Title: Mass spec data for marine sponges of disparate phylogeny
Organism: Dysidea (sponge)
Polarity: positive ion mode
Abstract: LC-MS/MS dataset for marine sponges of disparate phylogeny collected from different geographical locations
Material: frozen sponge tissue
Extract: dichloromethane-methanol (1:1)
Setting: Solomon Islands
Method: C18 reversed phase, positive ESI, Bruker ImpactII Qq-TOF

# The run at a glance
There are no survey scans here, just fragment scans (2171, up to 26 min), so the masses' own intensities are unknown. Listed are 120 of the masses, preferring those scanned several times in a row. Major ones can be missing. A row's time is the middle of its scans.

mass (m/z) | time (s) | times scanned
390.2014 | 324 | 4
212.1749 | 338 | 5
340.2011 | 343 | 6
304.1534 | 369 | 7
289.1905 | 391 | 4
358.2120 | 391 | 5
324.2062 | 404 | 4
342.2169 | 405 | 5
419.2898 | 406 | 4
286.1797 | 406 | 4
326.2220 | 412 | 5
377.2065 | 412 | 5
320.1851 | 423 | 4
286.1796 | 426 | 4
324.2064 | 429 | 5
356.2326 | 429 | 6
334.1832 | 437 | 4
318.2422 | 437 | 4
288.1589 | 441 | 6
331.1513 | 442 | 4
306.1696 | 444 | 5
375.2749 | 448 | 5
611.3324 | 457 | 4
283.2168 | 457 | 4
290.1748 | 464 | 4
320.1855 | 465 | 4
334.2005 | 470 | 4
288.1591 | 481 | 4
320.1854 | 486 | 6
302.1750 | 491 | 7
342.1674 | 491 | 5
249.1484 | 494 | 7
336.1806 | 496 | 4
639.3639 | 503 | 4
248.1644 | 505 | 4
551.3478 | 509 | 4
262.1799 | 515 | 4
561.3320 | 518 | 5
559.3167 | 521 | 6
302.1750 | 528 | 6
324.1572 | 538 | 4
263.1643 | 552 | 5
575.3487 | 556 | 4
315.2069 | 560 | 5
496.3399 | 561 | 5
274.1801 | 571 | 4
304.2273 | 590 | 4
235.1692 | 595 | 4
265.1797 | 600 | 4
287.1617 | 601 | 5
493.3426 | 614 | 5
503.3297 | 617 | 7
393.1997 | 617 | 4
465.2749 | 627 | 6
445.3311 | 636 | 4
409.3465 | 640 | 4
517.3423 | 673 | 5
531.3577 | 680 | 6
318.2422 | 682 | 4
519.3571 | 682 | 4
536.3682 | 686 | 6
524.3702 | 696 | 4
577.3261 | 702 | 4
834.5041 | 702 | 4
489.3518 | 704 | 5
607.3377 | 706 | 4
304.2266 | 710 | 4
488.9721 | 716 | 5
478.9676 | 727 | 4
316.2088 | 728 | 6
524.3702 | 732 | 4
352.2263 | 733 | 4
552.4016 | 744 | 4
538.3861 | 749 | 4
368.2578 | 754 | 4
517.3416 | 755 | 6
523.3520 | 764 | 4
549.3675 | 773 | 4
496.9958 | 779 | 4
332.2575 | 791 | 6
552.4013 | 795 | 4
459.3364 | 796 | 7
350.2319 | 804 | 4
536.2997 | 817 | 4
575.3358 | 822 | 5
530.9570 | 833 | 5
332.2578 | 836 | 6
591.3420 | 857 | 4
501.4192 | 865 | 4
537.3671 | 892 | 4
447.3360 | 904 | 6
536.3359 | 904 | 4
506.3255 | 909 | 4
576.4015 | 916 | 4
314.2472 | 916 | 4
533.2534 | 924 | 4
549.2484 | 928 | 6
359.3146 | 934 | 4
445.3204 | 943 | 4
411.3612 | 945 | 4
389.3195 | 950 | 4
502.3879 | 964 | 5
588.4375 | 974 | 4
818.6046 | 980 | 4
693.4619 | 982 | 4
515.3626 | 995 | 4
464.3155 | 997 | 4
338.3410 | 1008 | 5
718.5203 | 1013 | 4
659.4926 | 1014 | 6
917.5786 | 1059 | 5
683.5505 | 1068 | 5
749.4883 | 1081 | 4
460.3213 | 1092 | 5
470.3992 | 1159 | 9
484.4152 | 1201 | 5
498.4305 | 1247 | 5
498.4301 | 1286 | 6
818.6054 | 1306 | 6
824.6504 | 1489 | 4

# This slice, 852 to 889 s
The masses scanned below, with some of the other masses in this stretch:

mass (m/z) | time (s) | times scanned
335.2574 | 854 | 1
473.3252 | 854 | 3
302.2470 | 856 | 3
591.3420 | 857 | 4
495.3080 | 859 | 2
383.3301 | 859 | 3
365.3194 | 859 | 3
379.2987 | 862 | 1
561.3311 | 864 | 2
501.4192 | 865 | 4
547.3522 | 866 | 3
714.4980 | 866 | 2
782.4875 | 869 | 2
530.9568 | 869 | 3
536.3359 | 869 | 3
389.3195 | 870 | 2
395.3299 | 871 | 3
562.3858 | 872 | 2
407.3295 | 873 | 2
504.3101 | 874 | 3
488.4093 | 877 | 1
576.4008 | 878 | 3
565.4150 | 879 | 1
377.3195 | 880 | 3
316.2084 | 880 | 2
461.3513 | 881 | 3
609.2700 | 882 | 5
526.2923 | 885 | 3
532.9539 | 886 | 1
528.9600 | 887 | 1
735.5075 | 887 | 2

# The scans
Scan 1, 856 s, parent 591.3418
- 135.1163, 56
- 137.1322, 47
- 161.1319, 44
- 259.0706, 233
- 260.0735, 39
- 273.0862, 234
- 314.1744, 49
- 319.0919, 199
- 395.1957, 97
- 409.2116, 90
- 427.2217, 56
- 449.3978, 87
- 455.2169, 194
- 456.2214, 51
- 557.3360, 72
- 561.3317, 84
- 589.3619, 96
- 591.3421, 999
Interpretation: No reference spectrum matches. No confident formula. Precursor loses CH2O to 561.3317. Low-mass fragments fit 161.1319 C12H17+, 137.1322 C10H17+.

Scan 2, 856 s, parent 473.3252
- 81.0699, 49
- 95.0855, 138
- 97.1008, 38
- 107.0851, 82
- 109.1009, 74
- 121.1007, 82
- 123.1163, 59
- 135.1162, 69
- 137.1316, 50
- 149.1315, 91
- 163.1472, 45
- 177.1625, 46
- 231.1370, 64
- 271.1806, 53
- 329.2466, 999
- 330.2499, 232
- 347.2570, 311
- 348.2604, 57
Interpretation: Best ion formula, uncertain: C29H45O5+.
Peak assignments:
347.2570 C22H35O3+ (C7H10O2 lost)
329.2466 C22H33O2+ (C7H12O3 lost)
231.1370 C15H19O2+
163.1472 C12H19+
149.1315 C11H17+
137.1316 C10H17+
123.1163 C9H15+
109.1009 C8H13+
107.0851 C8H11+
95.0855 C7H11+
81.0699 C6H9+

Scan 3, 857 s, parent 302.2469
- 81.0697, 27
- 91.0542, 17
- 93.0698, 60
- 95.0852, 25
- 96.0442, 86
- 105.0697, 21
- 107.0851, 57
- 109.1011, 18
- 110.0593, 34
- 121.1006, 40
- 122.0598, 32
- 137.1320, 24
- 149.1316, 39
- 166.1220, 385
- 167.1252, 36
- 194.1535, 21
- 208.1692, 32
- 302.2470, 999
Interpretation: Ion C20H32NO+, likely [M+H]+ of C20H31NO; structure open.
Peak assignments:
302.2470 C20H32NO+ precursor
208.1692 C13H22NO+ (C7H10 lost)
194.1535 C12H20NO+ (C8H12 lost)
166.1220 C10H16NO+ (C10H16 lost)
149.1316 C11H17+ (C9H15NO lost)
137.1320 C10H17+ (C10H15NO lost)
122.0598 C7H8NO+ (C13H24 lost)
110.0593 C6H8NO+ (C14H24 lost)
109.1011 C8H13+ (C12H19NO lost)
107.0851 C8H11+ (C12H21NO lost)
105.0697 C8H9+ (C12H23NO lost)
96.0442 C5H6NO+
95.0852 C7H11+
93.0698 C7H9+
91.0542 C7H7+
81.0697 C6H9+

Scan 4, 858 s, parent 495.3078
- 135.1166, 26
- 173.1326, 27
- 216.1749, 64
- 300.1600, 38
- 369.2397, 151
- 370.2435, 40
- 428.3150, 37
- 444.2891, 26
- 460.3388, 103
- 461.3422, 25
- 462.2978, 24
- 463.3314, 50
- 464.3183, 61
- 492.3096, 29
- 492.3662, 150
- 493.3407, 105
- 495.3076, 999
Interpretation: Best ion formula, uncertain: C29H44NaO5+. Another ion of the same compound would help confirm this.

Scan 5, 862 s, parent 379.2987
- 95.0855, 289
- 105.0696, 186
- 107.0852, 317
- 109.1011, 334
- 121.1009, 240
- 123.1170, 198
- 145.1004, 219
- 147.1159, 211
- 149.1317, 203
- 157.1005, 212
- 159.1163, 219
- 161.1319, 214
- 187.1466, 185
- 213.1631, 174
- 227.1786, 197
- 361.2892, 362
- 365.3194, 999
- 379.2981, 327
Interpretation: Ion formula C27H39O+; adduct and structure open. Another ion of the same compound would help confirm this.
Peak assignments:
379.2981 C27H39O+ precursor
361.2892 C27H37+ (H2O lost)
227.1786 C17H23+ (C10H16O lost)
213.1631 C16H21+ (C11H18O lost)
161.1319 C12H17+
159.1163 C12H15+
157.1005 C12H13+
149.1317 C11H17+
147.1159 C11H15+
145.1004 C11H13+
123.1170 C9H15+
109.1011 C8H13+
107.0852 C8H11+
105.0696 C8H9+
95.0855 C7H11+

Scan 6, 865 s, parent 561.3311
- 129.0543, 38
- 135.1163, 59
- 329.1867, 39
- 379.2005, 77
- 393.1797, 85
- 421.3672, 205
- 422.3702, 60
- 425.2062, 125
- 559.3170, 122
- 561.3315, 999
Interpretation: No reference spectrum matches. No confident formula. Low-mass fragments fit 129.0543 C6H9O3+.

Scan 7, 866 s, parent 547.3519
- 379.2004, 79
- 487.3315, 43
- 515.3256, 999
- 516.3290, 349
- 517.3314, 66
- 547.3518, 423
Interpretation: Ion C34H47N2O4+, likely [M+H]+ of C34H46N2O4; structure open.
Peak assignments:
547.3518 C34H47N2O4+ precursor
515.3256 C33H43N2O3+ (CH4O lost)
487.3315 C32H43N2O2+ (C2H4O2 lost)
379.2004 C23H27N2O3+ (C11H20O lost)

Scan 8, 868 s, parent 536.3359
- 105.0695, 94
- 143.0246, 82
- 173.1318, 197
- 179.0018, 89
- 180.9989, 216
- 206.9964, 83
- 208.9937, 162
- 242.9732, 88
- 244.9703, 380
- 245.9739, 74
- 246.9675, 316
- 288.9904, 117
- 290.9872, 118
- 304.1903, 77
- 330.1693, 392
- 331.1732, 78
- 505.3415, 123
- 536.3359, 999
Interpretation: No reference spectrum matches. No confident formula. Low-mass fragments fit 173.1318 C13H17+, 105.0695 C8H9+.

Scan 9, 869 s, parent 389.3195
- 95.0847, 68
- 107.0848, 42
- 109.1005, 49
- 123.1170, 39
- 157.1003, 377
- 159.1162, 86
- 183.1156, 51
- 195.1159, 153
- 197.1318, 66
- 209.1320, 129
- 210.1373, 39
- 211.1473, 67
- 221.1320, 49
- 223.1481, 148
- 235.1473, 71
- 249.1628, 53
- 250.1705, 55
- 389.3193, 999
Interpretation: Best ion formula, uncertain: C29H41+. A better scan would help confirm this.
Peak assignments:
389.3193 C29H41+ precursor
249.1628 C19H21+ (C10H20 lost)
235.1473 C18H19+ (C11H22 lost)
223.1481 C17H19+ (C12H22 lost)
221.1320 C17H17+ (C12H24 lost)
211.1473 C16H19+ (C13H22 lost)
209.1320 C16H17+ (C13H24 lost)
197.1318 C15H17+ (C14H24 lost)
195.1159 C15H15+ (C14H26 lost)
159.1162 C12H15+
157.1003 C12H13+
123.1170 C9H15+
109.1005 C8H13+
107.0848 C8H11+
95.0847 C7H11+

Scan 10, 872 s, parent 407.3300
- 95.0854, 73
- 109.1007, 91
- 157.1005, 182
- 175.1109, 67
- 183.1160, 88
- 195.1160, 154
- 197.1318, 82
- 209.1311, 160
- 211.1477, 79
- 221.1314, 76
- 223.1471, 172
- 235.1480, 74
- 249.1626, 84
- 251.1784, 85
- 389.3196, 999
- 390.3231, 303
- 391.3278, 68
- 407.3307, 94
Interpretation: Best ion formula, uncertain: C29H43O+.
Peak assignments:
407.3307 C29H43O+ precursor
389.3196 C29H41+ (H2O lost)
251.1784 C19H23+ (C10H20O lost)
235.1480 C18H19+ (C11H24O lost)
223.1471 C17H19+ (C12H24O lost)
211.1477 C16H19+ (C13H24O lost)
197.1318 C15H17+
195.1160 C15H15+
183.1160 C14H15+
175.1109 C12H15O+
157.1005 C12H13+
109.1007 C8H13+
95.0854 C7H11+

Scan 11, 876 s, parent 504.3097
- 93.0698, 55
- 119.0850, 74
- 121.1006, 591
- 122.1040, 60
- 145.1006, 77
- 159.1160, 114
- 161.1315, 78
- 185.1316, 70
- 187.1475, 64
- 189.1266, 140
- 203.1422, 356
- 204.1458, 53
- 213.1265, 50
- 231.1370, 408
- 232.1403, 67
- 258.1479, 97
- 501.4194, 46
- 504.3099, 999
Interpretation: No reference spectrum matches. No confident formula. Low-mass fragments fit 145.1006 C11H13+, 119.0850 C9H11+, 93.0698 C7H9+.

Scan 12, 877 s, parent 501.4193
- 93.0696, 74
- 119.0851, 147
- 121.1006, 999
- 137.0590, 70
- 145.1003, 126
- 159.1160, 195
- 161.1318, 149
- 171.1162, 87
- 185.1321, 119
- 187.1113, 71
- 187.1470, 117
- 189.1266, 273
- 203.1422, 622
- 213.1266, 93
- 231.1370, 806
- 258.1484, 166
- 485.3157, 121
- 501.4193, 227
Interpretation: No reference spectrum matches. No confident formula. Low-mass fragments fit 171.1162 C13H15+, 161.1318 C12H17+, 119.0851 C9H11+, 93.0696 C7H9+.

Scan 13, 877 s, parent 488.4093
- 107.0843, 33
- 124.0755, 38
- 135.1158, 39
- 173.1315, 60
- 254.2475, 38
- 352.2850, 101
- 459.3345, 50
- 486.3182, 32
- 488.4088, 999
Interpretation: Best ion formula, uncertain: C31H54NO3+.
Peak assignments:
488.4088 C31H54NO3+ precursor
352.2850 C21H38NO3+ (C10H16 lost)
254.2475 C16H32NO+
173.1315 C13H17+
124.0755 C7H10NO+

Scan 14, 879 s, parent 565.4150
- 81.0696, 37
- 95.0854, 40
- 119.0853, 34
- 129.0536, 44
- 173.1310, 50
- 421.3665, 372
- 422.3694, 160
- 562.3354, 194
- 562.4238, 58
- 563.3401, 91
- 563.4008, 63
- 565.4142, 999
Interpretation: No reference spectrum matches. No confident formula. Low-mass fragments fit 119.0853 C9H11+, 95.0854 C7H11+, 81.0696 C6H9+.

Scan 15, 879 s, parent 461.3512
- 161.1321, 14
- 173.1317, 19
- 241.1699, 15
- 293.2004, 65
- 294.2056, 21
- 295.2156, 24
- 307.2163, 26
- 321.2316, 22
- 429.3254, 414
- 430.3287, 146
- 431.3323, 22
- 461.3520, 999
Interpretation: Best ion formula, uncertain: C31H45N2O+.
Peak assignments:
461.3520 C31H45N2O+ precursor
429.3254 C30H41N2+ (CH4O lost)
321.2316 C22H29N2+ (C9H16O lost)
307.2163 C21H27N2+ (C10H18O lost)
295.2156 C20H27N2+ (C11H18O lost)
293.2004 C20H25N2+ (C11H20O lost)
173.1317 C13H17+

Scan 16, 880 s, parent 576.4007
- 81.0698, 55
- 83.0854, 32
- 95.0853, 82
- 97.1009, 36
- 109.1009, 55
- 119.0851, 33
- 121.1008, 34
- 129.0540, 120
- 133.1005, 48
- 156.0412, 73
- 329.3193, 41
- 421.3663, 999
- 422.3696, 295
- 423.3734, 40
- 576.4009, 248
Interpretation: Best ion formula, uncertain: C30H59NO7P+.
Peak assignments:
576.4009 C30H59NO7P+ precursor
421.3663 C27H49O3+ (C3H10NO4P lost)
329.3193 C24H41+
156.0412 C3H11NO4P+
133.1005 C10H13+
129.0540 C6H9O3+
109.1009 C8H13+
95.0853 C7H11+
81.0698 C6H9+

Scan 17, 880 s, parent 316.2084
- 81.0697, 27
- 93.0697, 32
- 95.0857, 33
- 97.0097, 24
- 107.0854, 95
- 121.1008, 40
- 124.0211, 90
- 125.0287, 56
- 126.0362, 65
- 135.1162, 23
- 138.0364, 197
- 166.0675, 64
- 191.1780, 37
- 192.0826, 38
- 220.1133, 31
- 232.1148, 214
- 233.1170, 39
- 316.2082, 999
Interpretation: Best ion formula, uncertain: C20H30NS+.
Peak assignments:
316.2082 C20H30NS+ precursor
232.1148 C14H18NS+ (C6H12 lost)
166.0675 C9H12NS+ (C11H18 lost)
138.0364 C7H8NS+ (C13H22 lost)
126.0362 C6H8NS+ (C14H22 lost)
125.0287 C6H7NS+•
124.0211 C6H6NS+ (C14H24 lost)
107.0854 C8H11+
97.0097 C5H5S+
95.0857 C7H11+
93.0697 C7H9+
81.0697 C6H9+

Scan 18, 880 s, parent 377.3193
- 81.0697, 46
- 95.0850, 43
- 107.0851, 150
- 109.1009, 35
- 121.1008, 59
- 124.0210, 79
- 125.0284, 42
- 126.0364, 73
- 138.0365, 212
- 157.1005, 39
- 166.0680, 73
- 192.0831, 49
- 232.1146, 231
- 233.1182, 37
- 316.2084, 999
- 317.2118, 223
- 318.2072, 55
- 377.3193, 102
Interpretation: Best ion formula, uncertain: C28H41+. Another ion of the same compound would help confirm this. Much of the strong signal is not assigned to this ion.

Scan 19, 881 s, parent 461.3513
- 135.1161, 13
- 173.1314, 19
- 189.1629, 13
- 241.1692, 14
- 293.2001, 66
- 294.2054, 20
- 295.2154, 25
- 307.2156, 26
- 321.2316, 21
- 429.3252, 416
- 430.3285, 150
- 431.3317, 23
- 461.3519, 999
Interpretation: Best ion formula, uncertain: C31H45N2O+.
Peak assignments:
461.3519 C31H45N2O+ precursor
429.3252 C30H41N2+ (CH4O lost)
321.2316 C22H29N2+ (C9H16O lost)
307.2156 C21H27N2+ (C10H18O lost)
293.2001 C20H25N2+ (C11H20O lost)
173.1314 C13H17+

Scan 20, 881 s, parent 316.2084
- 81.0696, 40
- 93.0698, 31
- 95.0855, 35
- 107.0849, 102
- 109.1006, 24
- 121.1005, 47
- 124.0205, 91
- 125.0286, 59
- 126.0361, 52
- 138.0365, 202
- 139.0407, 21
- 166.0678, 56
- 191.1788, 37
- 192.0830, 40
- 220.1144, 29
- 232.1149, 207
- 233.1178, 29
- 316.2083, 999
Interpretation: Best ion formula, uncertain: C20H30NS+.
Peak assignments:
316.2083 C20H30NS+ precursor
232.1149 C14H18NS+ (C6H12 lost)
191.1788 C14H23+ (C6H7NS lost)
166.0678 C9H12NS+ (C11H18 lost)
138.0365 C7H8NS+ (C13H22 lost)
125.0286 C6H7NS+•
109.1006 C8H13+
107.0849 C8H11+
95.0855 C7H11+
93.0698 C7H9+
81.0696 C6H9+

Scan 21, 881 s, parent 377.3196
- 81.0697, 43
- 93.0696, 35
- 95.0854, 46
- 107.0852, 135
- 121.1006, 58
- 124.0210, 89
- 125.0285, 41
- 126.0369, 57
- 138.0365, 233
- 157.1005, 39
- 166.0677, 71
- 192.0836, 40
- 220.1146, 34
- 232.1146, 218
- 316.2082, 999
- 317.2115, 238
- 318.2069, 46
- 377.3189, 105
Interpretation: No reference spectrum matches. No confident formula. Low-mass fragments fit 107.0852 C8H11+.

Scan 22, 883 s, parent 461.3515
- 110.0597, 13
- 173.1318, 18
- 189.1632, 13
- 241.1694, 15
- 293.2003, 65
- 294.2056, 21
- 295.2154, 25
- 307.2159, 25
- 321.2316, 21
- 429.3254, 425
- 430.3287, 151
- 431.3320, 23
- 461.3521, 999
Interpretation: Best ion formula, uncertain: C31H45N2O+.
Peak assignments:
461.3521 C31H45N2O+ precursor
429.3254 C30H41N2+ (CH4O lost)
321.2316 C22H29N2+ (C9H16O lost)
307.2159 C21H27N2+ (C10H18O lost)
293.2003 C20H25N2+ (C11H20O lost)
173.1318 C13H17+

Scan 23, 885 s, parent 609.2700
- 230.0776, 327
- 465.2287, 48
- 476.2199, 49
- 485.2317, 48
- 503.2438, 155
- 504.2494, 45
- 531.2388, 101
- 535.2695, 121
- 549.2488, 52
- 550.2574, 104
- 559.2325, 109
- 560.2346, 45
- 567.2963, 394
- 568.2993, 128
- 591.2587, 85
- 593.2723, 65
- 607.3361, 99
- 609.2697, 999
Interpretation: Best ion formula, uncertain: C35H37N4O6+.
Peak assignments:
609.2697 C35H37N4O6+ precursor
591.2587 C35H35N4O5+ (H2O lost)
559.2325 C34H31N4O4+
549.2488 C33H33N4O4+ (C2H4O2 lost)
535.2695 C33H35N4O3+ (C2H2O3 lost)
531.2388 C33H31N4O3+ (C2H6O3 lost)
230.0776 C8H12N3O5+

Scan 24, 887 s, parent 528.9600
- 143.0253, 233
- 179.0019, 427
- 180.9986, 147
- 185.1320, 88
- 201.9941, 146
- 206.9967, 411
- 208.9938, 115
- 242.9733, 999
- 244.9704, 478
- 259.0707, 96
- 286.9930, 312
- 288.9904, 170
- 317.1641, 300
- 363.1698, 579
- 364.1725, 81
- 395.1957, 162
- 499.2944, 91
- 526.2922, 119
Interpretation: Ion C17H23Cl6N2O2S+, likely [M+H]+ of C17H22Cl6N2O2S; structure open.

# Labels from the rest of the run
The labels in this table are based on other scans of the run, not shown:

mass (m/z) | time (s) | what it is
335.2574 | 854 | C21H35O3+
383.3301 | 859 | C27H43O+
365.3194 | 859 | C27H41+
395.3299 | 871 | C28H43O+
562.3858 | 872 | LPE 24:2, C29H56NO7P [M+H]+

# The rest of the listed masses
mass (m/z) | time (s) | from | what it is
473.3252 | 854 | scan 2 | tentatively C29H45O5+
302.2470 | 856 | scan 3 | probably C20H31NO [M+H]+
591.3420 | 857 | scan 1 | not assigned
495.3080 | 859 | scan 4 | tentatively C29H44NaO5+
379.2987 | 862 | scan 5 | probably C27H39O+
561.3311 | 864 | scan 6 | not assigned
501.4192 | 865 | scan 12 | not assigned
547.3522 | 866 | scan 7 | probably C34H46N2O4 [M+H]+
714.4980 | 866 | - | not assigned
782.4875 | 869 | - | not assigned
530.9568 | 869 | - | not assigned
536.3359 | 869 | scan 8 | not assigned
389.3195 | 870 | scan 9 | tentatively C29H41+
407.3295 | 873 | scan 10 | tentatively C29H43O+
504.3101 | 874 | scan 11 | not assigned
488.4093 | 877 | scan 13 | tentatively C31H54NO3+
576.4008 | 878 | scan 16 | tentatively C30H59NO7P+
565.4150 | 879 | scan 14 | not assigned
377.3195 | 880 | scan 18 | tentatively C28H41+ (the spectrum may be mixed)
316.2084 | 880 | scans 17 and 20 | tentatively C20H30NS+
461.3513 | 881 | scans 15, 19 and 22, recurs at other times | tentatively C31H45N2O+ (perhaps background, or a peak's tail)
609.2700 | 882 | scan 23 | tentatively C35H37N4O6+
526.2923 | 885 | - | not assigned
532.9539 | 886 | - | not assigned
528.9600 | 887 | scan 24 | probably C17H22Cl6N2O2S [M+H]+
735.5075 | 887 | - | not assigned